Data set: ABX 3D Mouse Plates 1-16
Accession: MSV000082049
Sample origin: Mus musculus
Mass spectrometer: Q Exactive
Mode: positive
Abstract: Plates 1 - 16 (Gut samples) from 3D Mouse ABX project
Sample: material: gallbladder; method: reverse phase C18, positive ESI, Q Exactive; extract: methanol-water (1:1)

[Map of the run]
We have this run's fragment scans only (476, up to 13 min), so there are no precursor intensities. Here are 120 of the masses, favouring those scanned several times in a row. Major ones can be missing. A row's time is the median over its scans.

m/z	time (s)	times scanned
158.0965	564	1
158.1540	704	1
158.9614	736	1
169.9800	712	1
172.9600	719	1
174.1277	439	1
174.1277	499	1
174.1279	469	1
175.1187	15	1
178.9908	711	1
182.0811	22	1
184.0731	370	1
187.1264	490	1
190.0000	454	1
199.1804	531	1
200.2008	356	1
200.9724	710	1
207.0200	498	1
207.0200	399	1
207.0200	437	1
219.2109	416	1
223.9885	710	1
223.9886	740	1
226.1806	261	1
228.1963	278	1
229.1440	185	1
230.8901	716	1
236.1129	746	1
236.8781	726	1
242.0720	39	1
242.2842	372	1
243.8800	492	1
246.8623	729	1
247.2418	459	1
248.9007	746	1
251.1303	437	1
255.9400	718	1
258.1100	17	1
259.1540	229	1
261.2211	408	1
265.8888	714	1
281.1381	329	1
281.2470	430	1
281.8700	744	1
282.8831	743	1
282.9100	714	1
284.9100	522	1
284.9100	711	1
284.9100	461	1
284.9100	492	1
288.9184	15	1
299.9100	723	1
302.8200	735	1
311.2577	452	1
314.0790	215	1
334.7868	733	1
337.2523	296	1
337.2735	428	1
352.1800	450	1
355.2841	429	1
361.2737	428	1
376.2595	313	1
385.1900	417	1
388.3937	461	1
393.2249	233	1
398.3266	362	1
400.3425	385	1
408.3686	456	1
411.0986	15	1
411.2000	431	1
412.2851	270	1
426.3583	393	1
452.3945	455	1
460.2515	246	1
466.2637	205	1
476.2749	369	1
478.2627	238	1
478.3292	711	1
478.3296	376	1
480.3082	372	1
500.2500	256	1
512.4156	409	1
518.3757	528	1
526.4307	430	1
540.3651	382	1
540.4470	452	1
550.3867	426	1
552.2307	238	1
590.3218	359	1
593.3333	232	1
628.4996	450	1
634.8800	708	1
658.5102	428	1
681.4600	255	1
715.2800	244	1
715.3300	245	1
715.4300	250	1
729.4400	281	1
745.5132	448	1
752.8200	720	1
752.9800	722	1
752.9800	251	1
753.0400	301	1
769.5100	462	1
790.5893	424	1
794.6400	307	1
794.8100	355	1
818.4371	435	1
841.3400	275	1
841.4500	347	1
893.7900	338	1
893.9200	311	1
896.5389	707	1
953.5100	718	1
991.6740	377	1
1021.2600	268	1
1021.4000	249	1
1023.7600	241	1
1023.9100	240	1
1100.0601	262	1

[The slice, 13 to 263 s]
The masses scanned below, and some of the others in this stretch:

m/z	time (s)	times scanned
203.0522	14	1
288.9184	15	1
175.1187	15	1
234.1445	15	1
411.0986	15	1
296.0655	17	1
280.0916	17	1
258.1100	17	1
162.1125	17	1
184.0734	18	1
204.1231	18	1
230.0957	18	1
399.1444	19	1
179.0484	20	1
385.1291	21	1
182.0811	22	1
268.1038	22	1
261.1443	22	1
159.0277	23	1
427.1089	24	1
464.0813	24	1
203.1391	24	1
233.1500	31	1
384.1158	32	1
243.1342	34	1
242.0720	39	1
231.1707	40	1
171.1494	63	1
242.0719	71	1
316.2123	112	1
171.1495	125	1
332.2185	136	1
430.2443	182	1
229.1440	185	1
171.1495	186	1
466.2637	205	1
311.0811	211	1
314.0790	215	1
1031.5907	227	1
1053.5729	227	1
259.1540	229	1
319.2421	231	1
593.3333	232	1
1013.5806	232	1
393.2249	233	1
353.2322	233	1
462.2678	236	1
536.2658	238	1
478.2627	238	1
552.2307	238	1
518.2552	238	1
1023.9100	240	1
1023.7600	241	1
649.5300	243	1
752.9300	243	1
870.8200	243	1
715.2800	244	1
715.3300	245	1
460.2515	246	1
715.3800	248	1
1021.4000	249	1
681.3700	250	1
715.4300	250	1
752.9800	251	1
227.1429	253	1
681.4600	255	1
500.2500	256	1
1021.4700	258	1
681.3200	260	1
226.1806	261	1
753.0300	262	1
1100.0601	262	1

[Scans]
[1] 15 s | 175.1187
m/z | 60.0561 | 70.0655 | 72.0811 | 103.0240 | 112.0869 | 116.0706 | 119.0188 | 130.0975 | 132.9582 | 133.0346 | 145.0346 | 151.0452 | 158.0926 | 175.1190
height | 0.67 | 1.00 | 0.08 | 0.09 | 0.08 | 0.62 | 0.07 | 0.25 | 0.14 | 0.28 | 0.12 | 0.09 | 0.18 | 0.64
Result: Level 3: C6H14N4O2 | [M+H]+ | Arginine or isomer | N=C(N)NCCCC(N)C(=O)O. (Organic acids and derivatives > Carboxylic acids and derivatives).
Peak formulas, by exact mass:
- 175.1190 C6H15N4O2+ precursor
- 158.0926 C6H12N3O2+ (loss of NH3)
- 130.0975 C5H12N3O+ (loss of CH3NO)
- 116.0706 C5H10NO2+ (loss of CH5N3)
- 112.0869 C5H10N3+ (loss of CH5NO2)
- 72.0811 C4H10N+
- 70.0655 C4H8N+

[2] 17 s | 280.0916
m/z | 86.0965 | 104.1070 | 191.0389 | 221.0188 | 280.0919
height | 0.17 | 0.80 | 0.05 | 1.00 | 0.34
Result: C8H20NO6P, seen as [M+Na]+; assigned to Glycero-3-phosphocholine, C[N+](C)(C)CCOP(=O)([O-])OCC(O)CO. Estimated probability 0.97. Likely class: Glycerophospholipids.
Peak formulas, by exact mass:
- 280.0919 C8H20NNaO6P+ precursor
- 221.0188 C5H11NaO6P+ (loss of C3H9N)
- 104.1070 C5H14NO+ choline
- 86.0965 C5H12N+
Ranked candidates for C8H20NO6P [M+Na]+:
- 97% Glycero-3-phosphocholine, C[N+](C)(C)CCOP(=O)([O-])OCC(O)CO
- 3% something else

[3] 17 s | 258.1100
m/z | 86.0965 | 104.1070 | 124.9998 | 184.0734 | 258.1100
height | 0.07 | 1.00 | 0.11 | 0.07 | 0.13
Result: Appears at about the same time as scan 2, and together they fit one molecule, C8H20NO6P, as [M+Na]+ there and [M+H]+ here. From this scan alone: [M]+, C8H21NO6P, C[N+](C)(C)CCOP(=O)(O)OCC(O)CO, Glycero-3-phosphocholine [level 2]. Belongs to Glycerophospholipids.
Peak formulas, by exact mass:
- 258.1100 C8H21NO6P+ precursor
- 184.0734 C5H15NO4P+ (loss of C3H6O2)
- 124.9998 C2H6O4P+
- 104.1070 C5H14NO+
- 86.0965 C5H12N+

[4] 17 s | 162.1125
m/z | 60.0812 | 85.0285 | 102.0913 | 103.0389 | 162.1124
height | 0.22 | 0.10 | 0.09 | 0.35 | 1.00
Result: Ion formula C7H16NO3+; adduct and structure open. Estimated probability 1.00.
Peak formulas, by exact mass:
- 162.1124 C7H16NO3+ precursor
- 103.0389 C4H7O3+ (loss of C3H9N)
- 102.0913 C5H12NO+ (loss of C2H4O2)
- 85.0285 C4H5O2+
- 60.0812 C3H10N+

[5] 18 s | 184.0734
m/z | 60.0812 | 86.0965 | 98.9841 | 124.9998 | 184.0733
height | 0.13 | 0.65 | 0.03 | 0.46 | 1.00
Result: Ion formula C5H15NO4P+; adduct and structure open. Estimated probability 1.00.
Peak formulas, by exact mass:
- 184.0733 C5H15NO4P+ precursor
- 124.9998 C2H6O4P+ (loss of C3H9N)
- 98.9841 H4O4P+ (loss of C5H11N)
- 86.0965 C5H12N+ (loss of H3PO4)
- 60.0812 C3H10N+
Ranked candidates for C5H14NO4P [M]+:
- 48% Phosphocholine, C[N+](C)(C)CCOP(=O)([O-])O
- 52% something else

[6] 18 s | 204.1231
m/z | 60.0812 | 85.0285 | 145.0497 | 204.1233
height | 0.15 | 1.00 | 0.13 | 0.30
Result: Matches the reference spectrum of Acetylcarnitine. Formula C9H18NO4, ion [M]+, structure CC(=O)OC(CC(=O)O)C[N+](C)(C)C. Lipid shorthand: CAR 2:0. Belongs to Lipids and lipid-like molecules / Fatty Acyls.
Peak formulas, by exact mass:
- 204.1233 C9H18NO4+ precursor
- 145.0497 C6H9O4+ (loss of C3H9N)
- 85.0285 C4H5O2+ acylcarnitine marker
- 60.0812 C3H10N+ protonated trimethylamine

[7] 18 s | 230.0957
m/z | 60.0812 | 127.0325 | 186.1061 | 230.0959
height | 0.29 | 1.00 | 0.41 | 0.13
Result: Level 2: Ergothioneine | C9H15N3O2S | [M+H]+ | C[N+](C)(C)C(Cc1c[nH]c(=S)[nH]1)C(=O)[O-]. (Carboxylic acids and derivatives).
Peak formulas, by exact mass:
- 230.0959 C9H16N3O2S+ precursor
- 186.1061 C8H16N3S+ (loss of CO2)
- 127.0325 C5H7N2S+
- 60.0812 C3H10N+ protonated trimethylamine

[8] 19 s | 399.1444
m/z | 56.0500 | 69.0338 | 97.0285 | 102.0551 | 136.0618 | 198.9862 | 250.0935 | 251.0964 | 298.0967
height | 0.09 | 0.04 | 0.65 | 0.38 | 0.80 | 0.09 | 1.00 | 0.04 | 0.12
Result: [M+H]+, C15H22N6O5S, C[S+](CCC(N)C(=O)[O-])CC1OC(n2cnc3c(N)ncnc32)C(O)C1O, S-adenosyl-L-methionine [level 2]. Compound class: 5-deoxyribonucleosides.
Peak formulas, by exact mass:
- 298.0967 C11H16N5O3S+
- 250.0935 C10H12N5O3+
- 136.0618 C5H6N5+ protonated adenine
- 102.0551 C4H8NO2+
- 97.0285 C5H5O2+

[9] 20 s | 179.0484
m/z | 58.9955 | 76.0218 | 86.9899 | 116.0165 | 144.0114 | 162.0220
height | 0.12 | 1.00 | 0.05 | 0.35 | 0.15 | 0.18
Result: C5H10N2O3S, seen as [M+H]+. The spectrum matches Cys-gly, NC(CS)C(O)=NCC(=O)O (MSI level 2). (Organic acids and derivatives / Carboxylic acids and derivatives).
Peak formulas, by exact mass:
- 162.0220 C5H8NO3S+ (loss of NH3)
- 144.0114 C5H6NO2S+ (loss of H2O + NH3)
- 116.0165 C4H6NOS+ (loss of CH5NO2)
- 86.9899 C3H3OS+ (loss of C2H8N2O2)
- 76.0218 C2H6NS+
- 58.9955 C2H3S+

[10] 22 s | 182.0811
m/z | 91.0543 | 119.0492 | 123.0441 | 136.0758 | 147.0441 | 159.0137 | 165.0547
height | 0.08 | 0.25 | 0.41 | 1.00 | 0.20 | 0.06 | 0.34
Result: Tyrosine, C9H11NO3, [M+H]+, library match (level 2). SMILES NC(Cc1ccc(O)cc1)C(=O)O. Belongs to Carboxylic acids and derivatives.
Peak formulas, by exact mass:
- 165.0547 C9H9O3+ (loss of NH3)
- 147.0441 C9H7O2+ (loss of H2O + NH3)
- 136.0758 C8H10NO+ (loss of CH2O2)
- 123.0441 C7H7O2+ (loss of C2H5NO)
- 119.0492 C8H7O+ (loss of CH5NO2)
- 91.0543 C7H7+ (loss of C2H5NO3)

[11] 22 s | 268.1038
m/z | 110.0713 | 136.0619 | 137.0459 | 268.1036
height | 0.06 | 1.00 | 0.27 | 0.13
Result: C10H13N5O4, seen as [M+H]+; assigned to Adenosine, Nc1ncnc2c1ncn2C1OC(CO)C(O)C1O. Estimated probability 0.92. Likely class: Purine nucleosides.
Peak formulas, by exact mass:
- 268.1036 C10H14N5O4+ precursor
- 137.0459 C5H5N4O+
- 136.0619 C5H6N5+ protonated adenine
- 110.0713 C5H8N3+
Ranked candidates for C10H13N5O4 [M+H]+:
- 92% Adenosine, Nc1ncnc2c1ncn2C1OC(CO)C(O)C1O
- 8% something else

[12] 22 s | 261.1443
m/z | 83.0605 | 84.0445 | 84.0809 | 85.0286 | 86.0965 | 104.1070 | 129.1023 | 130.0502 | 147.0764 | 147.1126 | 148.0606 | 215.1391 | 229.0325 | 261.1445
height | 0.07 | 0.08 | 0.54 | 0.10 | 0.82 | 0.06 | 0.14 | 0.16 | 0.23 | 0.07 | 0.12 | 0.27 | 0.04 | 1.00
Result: Ion formula C11H21N2O5+; adduct and structure open. Estimated probability 0.99. Likely class: Carboxylic acids and derivatives.
Peak formulas, by exact mass:
- 261.1445 C11H21N2O5+ precursor
- 215.1391 C10H19N2O3+ (loss of CH2O2)
- 148.0606 C5H10NO4+
- 147.1126 C6H15N2O2+
- 147.0764 C5H11N2O3+
- 130.0502 C5H8NO3+
- 129.1023 C6H13N2O+
- 104.1070 C5H14NO+
- 86.0965 C5H12N+
- 85.0286 C4H5O2+
- 84.0809 C5H10N+
- 84.0445 C4H6NO+
- 83.0605 C4H7N2+

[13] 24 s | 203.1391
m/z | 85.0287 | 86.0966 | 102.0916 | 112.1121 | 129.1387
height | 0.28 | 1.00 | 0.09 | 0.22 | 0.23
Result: Ion formula C9H19N2O3+; adduct and structure open. Estimated probability 1.00. Likely class: Carboxylic acids and derivatives.
Peak formulas, by exact mass:
- 129.1387 C7H17N2+ (loss of C2H2O3)
- 112.1121 C7H14N+ (loss of C2H5NO3)
- 102.0916 C5H12NO+
- 86.0966 C5H12N+
- 85.0287 C4H5O2+

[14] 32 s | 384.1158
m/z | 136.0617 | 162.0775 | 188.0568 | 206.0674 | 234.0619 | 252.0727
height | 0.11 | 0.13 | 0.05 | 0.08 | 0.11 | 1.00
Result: S-N6-succinyladenosine, C14H17N5O8, [M+H]+, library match (level 2). SMILES O=C(O)CC(Nc1ncnc2c1ncn2C1OC(CO)C(O)C1O)C(=O)O. Compound class: Nucleosides, nucleotides, and analogues > Purine nucleosides.
Peak formulas, by exact mass:
- 252.0727 C9H10N5O4+
- 206.0674 C8H8N5O2+
- 188.0568 C8H6N5O+
- 162.0775 C7H8N5+
- 136.0617 C5H6N5+ protonated adenine

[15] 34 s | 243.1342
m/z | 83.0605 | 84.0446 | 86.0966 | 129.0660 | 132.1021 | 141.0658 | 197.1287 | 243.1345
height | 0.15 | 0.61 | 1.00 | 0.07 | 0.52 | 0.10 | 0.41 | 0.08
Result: Ion formula C11H19N2O4+; adduct and structure open. Estimated probability 1.00. Likely class: Carboxylic acids and derivatives.
Peak formulas, by exact mass:
- 243.1345 C11H19N2O4+ precursor
- 197.1287 C10H17N2O2+ (loss of CH2O2)
- 141.0658 C6H9N2O2+
- 132.1021 C6H14NO2+
- 129.0660 C5H9N2O2+
- 86.0966 C5H12N+
- 84.0446 C4H6NO+
- 83.0605 C4H7N2+

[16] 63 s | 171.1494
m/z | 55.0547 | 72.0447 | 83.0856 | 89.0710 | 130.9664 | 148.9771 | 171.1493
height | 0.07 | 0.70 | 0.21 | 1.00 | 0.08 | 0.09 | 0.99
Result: Ion C9H19N2O+, likely [M+H]+ of C9H18N2O; structure open. Estimated probability 0.90.
Peak formulas, by exact mass:
- 171.1493 C9H19N2O+ precursor
- 89.0710 C3H9N2O+ (loss of C6H10)
- 83.0856 C6H11+ (loss of C3H8N2O)
- 72.0447 C3H6NO+ (loss of C6H13N)
- 55.0547 C4H7+
Ranked candidates for C9H18N2O [M+H]+:
- 28% 3-Cyclohexyl-1,1-dimethylurea, CN(C)C(=O)NC1CCCCC1
- 72% something else

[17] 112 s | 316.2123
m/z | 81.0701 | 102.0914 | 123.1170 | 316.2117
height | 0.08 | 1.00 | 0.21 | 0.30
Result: Ion C16H30NO5+, likely [M+H]+ of C16H29NO5; structure open. Estimated probability 0.90. Likely class: Fatty Acyls.
Peak formulas, by exact mass:
- 316.2117 C16H30NO5+ precursor
- 123.1170 C9H15+
- 102.0914 C5H12NO+
- 81.0701 C6H9+
Ranked candidates for C16H29NO5 [M+H]+:
- 11% COC(=O)CCC(=O)OCCN1C(C)(C)CC(O)CC1(C)C
- 3% CC1(C)CC(OC(=O)CCCC(=O)O)CC(C)(C)N1CCO (in silico)
- 3% COC(=O)CCC(=O)OC1CC(C)(C)N(CCO)C(C)(C)C1 (in silico)
- 83% something else

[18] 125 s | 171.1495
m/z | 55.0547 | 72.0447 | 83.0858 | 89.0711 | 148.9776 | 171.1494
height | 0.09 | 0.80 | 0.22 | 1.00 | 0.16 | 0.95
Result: Ion C9H19N2O+, likely [M+H]+ of C9H18N2O; structure open. Estimated probability 0.90.
Peak formulas, by exact mass:
- 171.1494 C9H19N2O+ precursor
- 89.0711 C3H9N2O+ (loss of C6H10)
- 83.0858 C6H11+ (loss of C3H8N2O)
- 72.0447 C3H6NO+ (loss of C6H13N)
- 55.0547 C4H7+
Ranked candidates for C9H18N2O [M+H]+:
- 28% 3-Cyclohexyl-1,1-dimethylurea, CN(C)C(=O)NC1CCCCC1
- 72% something else

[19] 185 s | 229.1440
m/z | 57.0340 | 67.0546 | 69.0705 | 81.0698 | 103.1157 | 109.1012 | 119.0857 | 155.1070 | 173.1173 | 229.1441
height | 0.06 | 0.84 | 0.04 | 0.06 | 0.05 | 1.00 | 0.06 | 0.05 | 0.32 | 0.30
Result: Ion C12H21O4+, likely [M+H]+ of C12H20O4; structure open. Estimated probability 0.98.
Peak formulas, by exact mass:
- 229.1441 C12H21O4+ precursor
- 173.1173 C9H17O3+ (loss of C3H4O)
- 155.1070 C9H15O2+ (loss of C3H6O2)
- 119.0857 C9H11+
- 109.1012 C8H13+
- 81.0698 C6H9+
- 69.0705 C5H9+
- 67.0546 C5H7+
- 57.0340 C3H5O+

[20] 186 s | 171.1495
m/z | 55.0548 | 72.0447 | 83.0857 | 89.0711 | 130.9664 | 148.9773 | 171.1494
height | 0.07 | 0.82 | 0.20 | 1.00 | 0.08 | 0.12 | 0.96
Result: Ion C9H19N2O+, likely [M+H]+ of C9H18N2O; structure open. Estimated probability 0.90.
Peak formulas, by exact mass:
- 171.1494 C9H19N2O+ precursor
- 89.0711 C3H9N2O+ (loss of C6H10)
- 83.0857 C6H11+ (loss of C3H8N2O)
- 72.0447 C3H6NO+ (loss of C6H13N)
- 55.0548 C4H7+
Ranked candidates for C9H18N2O [M+H]+:
- 28% 3-Cyclohexyl-1,1-dimethylurea, CN(C)C(=O)NC1CCCCC1
- 72% something else

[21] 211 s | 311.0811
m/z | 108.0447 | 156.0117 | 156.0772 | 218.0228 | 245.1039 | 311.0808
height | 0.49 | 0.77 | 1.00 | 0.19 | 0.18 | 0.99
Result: Level 2: Sulfadimethoxine | C12H14N4O4S | [M+H]+ | c1(OC)cc(NS(=O)(=O)c2ccc(N)cc2)nc(OC)n1. Class: Benzenoids / Benzene and substituted derivatives.
Peak formulas, by exact mass:
- 311.0808 C12H15N4O4S+ precursor
- 245.1039 C12H13N4O2+ (loss of H2O2S)
- 218.0228 C6H8N3O4S+ (loss of C6H7N)
- 156.0772 C6H10N3O2+
- 156.0117 C6H6NO2S+
- 108.0447 C6H6NO+

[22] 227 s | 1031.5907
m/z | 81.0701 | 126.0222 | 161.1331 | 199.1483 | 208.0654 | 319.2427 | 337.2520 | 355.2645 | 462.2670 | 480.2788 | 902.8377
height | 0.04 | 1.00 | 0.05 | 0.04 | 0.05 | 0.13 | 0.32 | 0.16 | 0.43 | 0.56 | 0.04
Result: Ion formula C52H91N2O14S2+; adduct and structure open. Estimated probability 1.00. Likely class: Steroids and steroid derivatives.
Peak formulas, by exact mass:
- 480.2788 C26H42NO5S+
- 462.2670 C26H40NO4S+
- 355.2645 C24H35O2+
- 199.1483 C15H19+
- 161.1331 C12H17+
- 126.0222 C2H8NO3S+
- 81.0701 C6H9+

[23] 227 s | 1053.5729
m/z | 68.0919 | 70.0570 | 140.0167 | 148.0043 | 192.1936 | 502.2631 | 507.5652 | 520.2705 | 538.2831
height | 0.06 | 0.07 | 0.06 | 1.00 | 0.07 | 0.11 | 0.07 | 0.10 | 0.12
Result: Ion formula C52H90N2NaO14S2+; adduct and structure open. Another ion of the same compound would help confirm this. Estimated probability 0.98.
Peak formulas, by exact mass:
- 148.0043 C2H7NNaO3S+
- 140.0167 C6H6NOS+

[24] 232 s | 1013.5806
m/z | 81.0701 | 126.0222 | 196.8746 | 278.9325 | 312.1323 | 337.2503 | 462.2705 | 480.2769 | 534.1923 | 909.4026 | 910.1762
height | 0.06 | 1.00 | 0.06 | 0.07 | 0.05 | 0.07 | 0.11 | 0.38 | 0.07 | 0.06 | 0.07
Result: Ion formula C52H89N2O13S2+; adduct and structure open. Another ion of the same compound would help confirm this. Estimated probability 0.97.
Peak formulas, by exact mass:
- 126.0222 C2H8NO3S+
- 81.0701 C6H9+

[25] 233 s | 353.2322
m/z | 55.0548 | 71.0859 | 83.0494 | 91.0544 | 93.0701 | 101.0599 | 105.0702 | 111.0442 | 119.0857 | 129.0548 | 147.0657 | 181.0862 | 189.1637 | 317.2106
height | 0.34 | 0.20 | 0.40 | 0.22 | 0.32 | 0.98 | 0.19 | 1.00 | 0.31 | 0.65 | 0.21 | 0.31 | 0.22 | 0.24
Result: Ion formula C20H33O5+; adduct and structure open. Estimated probability 1.00.
Peak formulas, by exact mass:
- 317.2106 C20H29O3+ (loss of 2 H2O)
- 189.1637 C14H21+
- 181.0862 C10H13O3+
- 147.0657 C6H11O4+
- 129.0548 C6H9O3+
- 119.0857 C9H11+
- 111.0442 C6H7O2+
- 105.0702 C8H9+
- 101.0599 C5H9O2+
- 93.0701 C7H9+
- 91.0544 C7H7+
- 83.0494 C5H7O+
- 71.0859 C5H11+
- 55.0548 C4H7+

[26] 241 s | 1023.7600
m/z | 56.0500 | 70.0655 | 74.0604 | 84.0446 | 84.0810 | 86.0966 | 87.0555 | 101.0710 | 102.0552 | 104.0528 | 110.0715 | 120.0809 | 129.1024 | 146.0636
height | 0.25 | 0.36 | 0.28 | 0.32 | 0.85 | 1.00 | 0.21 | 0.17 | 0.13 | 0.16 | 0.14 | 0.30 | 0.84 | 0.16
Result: Small ions: 129.1024 C6H13N2O+, 120.0809 C8H10N+, 110.0715 C5H8N3+, 102.0552 C4H8NO2+, 101.0710 C4H9N2O+, 87.0555 C3H7N2O+, 86.0966 C5H12N+, 84.0810 C5H10N+, 84.0446 C4H6NO+, 74.0604 C3H8NO+, 70.0655 C4H8N+, 56.0500 C3H6N+. Possible markers: 120.0809 (phenylalanine immonium), 86.0966 (leucine or isoleucine immonium), 84.0810 (lysine or pipecolate immonium).

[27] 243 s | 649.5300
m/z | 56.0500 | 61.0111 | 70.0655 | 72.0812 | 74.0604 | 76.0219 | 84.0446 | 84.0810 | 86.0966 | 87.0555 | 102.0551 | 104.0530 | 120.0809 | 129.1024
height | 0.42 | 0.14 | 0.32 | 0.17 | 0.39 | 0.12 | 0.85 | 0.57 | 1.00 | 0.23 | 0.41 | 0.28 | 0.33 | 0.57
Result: Candidate ion formulas, none certain: C42H69N2O3+ 0.59. If right, neutral C42H68N2O3, [M+H]+. Under C42H69N2O3+: fragments: 129.1024 C6H13N2O+, 120.0809 C8H10N+, 102.0551 C4H8NO2+, 87.0555 C3H7N2O+, 86.0966 C5H12N+, 84.0810 C5H10N+, 84.0446 C4H6NO+, 74.0604 C3H8NO+, 72.0812 C4H10N+, 70.0655 C4H8N+, 56.0500 C3H6N+.

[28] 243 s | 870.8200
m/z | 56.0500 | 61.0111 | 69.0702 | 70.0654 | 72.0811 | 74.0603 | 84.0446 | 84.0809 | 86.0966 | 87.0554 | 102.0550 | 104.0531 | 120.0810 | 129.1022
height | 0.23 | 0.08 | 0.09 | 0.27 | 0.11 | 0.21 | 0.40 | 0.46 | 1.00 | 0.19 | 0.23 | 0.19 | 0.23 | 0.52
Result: Small ions: 129.1022 C6H13N2O+, 120.0810 C8H10N+, 102.0550 C4H8NO2+, 87.0554 C3H7N2O+, 86.0966 C5H12N+, 84.0809 C5H10N+, 84.0446 C4H6NO+, 74.0603 C3H8NO+, 72.0811 C4H10N+, 70.0654 C4H8N+, 69.0702 C5H9+, 56.0500 C3H6N+. Possible markers: 120.0810 (phenylalanine immonium), 86.0966 (leucine or isoleucine immonium), 84.0809 (lysine or pipecolate immonium).

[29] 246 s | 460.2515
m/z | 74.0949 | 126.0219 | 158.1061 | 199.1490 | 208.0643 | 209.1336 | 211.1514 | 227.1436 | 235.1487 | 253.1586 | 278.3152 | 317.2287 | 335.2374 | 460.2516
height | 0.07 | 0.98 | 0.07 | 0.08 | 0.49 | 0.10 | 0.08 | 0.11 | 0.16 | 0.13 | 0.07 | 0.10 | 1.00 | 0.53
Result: Ion formula probably C26H38NO4S+. Estimated probability 0.52.
Peak formulas, by exact mass:
- 460.2516 C26H38NO4S+ precursor
- 335.2374 C24H31O+
- 253.1586 C18H21O+
- 235.1487 C18H19+
- 227.1436 C16H19O+
- 211.1514 C13H23S+
- 209.1336 C16H17+
- 208.0643 C7H14NO4S+
- 199.1490 C15H19+
- 126.0219 C2H8NO3S+
Ranked candidates for C26H41NO6S [M+H-2H2O]+:
- 12% CC(CCC(=O)NCCS(=O)(=O)O)C1CCC2C3C(=O)CC4CC(O)CCC4(C)C3C=CC12C (in silico)
- 88% something else

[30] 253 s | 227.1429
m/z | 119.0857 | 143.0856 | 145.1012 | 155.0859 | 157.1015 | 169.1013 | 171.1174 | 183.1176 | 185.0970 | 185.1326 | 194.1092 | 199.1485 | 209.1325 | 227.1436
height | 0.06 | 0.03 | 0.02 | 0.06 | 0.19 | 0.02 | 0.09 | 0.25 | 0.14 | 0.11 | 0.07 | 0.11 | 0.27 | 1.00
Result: Ion formula C16H19O+; adduct and structure open. Estimated probability 1.00.
Peak formulas, by exact mass:
- 227.1436 C16H19O+ precursor
- 209.1325 C16H17+ (loss of H2O)
- 199.1485 C15H19+ (loss of CO)
- 194.1092 C15H14+•
- 185.1326 C14H17+ (loss of C2H2O)
- 185.0970 C13H13O+ (loss of C3H6)
- 183.1176 C14H15+ (loss of C2H4O)
- 171.1174 C13H15+ (loss of C3H4O)
- 169.1013 C13H13+ (loss of C3H6O)
- 157.1015 C12H13+ (loss of C4H6O)
- 155.0859 C12H11+ (loss of C4H8O)
- 145.1012 C11H13+ (loss of C5H6O)
- 143.0856 C11H11+ (loss of C5H8O)
- 119.0857 C9H11+

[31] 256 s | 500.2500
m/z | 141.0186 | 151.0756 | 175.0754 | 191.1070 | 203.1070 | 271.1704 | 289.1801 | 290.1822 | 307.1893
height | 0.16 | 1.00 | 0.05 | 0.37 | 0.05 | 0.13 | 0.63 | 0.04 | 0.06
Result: Ion C24H38NO10+, likely [M+NH4]+ of C24H34O10; structure open. Estimated probability 0.97.
Peak formulas, by exact mass:
- 289.1801 C18H25O3+
- 271.1704 C18H23O2+
- 203.1070 C13H15O2+
- 191.1070 C12H15O2+
- 175.0754 C11H11O2+
- 151.0756 C9H11O2+
- 141.0186 C6H5O4+

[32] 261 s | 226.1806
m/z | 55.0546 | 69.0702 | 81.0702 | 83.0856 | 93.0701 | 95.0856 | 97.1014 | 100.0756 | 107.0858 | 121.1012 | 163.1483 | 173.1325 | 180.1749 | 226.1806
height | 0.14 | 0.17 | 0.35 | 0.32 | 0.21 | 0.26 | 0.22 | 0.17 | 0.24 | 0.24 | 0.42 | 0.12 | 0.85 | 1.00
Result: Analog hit: FA 13:1;O2 | [M+H-H2O]+ | delta -0.9840 | +HN -O. Ion formula C13H24NO2+. Probably O replaced by NH (such as acid to amide); the site is not known. The formula is firmer than the structure.
Peak formulas, by exact mass:
- 226.1806 C13H24NO2+ precursor
- 180.1749 C12H22N+ (loss of CH2O2)
- 163.1483 C12H19+ (loss of CH5NO2)
- 121.1012 C9H13+
- 107.0858 C8H11+
- 100.0756 C5H10NO+
- 97.1014 C7H13+
- 95.0856 C7H11+
- 93.0701 C7H9+
- 83.0856 C6H11+
- 81.0702 C6H9+
- 69.0702 C5H9+
- 55.0546 C4H7+

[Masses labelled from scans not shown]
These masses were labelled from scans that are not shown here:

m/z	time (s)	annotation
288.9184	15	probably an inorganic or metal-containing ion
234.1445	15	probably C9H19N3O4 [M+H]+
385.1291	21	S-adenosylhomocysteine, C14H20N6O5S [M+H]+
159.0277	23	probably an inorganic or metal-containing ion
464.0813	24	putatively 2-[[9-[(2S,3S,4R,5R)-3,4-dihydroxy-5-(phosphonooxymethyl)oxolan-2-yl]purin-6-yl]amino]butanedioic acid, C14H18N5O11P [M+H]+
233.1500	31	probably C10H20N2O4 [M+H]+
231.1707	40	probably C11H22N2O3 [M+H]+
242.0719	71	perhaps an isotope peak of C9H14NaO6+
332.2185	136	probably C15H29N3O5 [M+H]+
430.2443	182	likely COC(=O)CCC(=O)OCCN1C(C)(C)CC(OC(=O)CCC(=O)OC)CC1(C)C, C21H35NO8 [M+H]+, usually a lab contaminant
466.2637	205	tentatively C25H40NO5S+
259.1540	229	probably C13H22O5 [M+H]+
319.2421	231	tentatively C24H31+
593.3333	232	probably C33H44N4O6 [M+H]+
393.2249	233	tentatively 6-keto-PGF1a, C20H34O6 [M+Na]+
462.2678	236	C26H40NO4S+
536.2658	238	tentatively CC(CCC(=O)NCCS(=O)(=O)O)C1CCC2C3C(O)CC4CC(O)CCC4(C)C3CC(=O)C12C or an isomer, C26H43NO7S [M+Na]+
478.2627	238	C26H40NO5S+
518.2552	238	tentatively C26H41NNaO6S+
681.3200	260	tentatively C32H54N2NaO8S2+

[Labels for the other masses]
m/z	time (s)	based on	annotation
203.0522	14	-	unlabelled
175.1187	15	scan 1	tentatively Arginine or an isomer, C6H14N4O2 [M+H]+
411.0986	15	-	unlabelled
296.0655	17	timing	probably [M+K]+ of the molecule that gives 280.0916 (Glycero-3-phosphocholine)
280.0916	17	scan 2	Glycero-3-phosphocholine, C8H20NO6P [M+Na]+
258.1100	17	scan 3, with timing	putatively Glycero-3-phosphocholine, C8H21NO6P [M]+, though it may just be [M+H]+ of the molecule that gives 280.0916 (Glycero-3-phosphocholine)
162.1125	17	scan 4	C7H16NO3+
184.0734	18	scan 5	C5H15NO4P+
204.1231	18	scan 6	putatively Acetylcarnitine, C9H18NO4 [M]+
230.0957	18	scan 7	putatively Ergothioneine, C9H15N3O2S [M+H]+
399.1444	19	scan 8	putatively S-adenosyl-L-methionine, C15H22N6O5S [M+H]+
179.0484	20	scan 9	putatively Cys-gly, C5H10N2O3S [M+H]+
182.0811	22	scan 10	putatively Tyrosine, C9H11NO3 [M+H]+
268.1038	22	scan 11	Adenosine, C10H13N5O4 [M+H]+
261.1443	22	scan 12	C11H21N2O5+
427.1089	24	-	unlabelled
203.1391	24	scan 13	C9H19N2O3+
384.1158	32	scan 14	putatively S-N6-succinyladenosine, C14H17N5O8 [M+H]+
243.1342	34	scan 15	C11H19N2O4+
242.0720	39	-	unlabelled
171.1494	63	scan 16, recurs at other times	probably C9H18N2O [M+H]+ (perhaps background, or a peak's tail)
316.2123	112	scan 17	probably C16H29NO5 [M+H]+
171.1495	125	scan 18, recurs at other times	probably C9H18N2O [M+H]+ (perhaps background, or a peak's tail)
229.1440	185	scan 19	probably C12H20O4 [M+H]+
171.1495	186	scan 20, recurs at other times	probably C9H18N2O [M+H]+ (perhaps background, or a peak's tail)
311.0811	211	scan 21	putatively Sulfadimethoxine, C12H14N4O4S [M+H]+, often an added standard
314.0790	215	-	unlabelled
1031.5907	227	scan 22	C52H91N2O14S2+
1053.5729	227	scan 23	probably C52H90N2NaO14S2+
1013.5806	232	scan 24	probably C52H89N2O13S2+
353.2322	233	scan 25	C20H33O5+
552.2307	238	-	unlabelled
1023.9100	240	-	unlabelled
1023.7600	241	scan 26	unlabelled
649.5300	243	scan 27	unlabelled
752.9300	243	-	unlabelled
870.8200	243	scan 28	unlabelled
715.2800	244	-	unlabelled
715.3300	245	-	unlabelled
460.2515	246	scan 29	tentatively C26H38NO4S+
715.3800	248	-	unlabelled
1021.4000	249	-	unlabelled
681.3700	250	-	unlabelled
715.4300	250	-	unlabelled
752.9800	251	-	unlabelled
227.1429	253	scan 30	C16H19O+
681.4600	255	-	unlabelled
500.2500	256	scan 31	probably C24H34O10 [M+NH4]+
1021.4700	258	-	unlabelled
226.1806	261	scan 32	C13H24NO2+
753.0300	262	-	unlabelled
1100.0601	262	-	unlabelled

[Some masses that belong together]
- At 17 s, 2 masses probably come from one molecule, Glycero-3-phosphocholine (C8H20NO6P): 280.0916 [M+Na]+ and 296.0655 [M+K]+.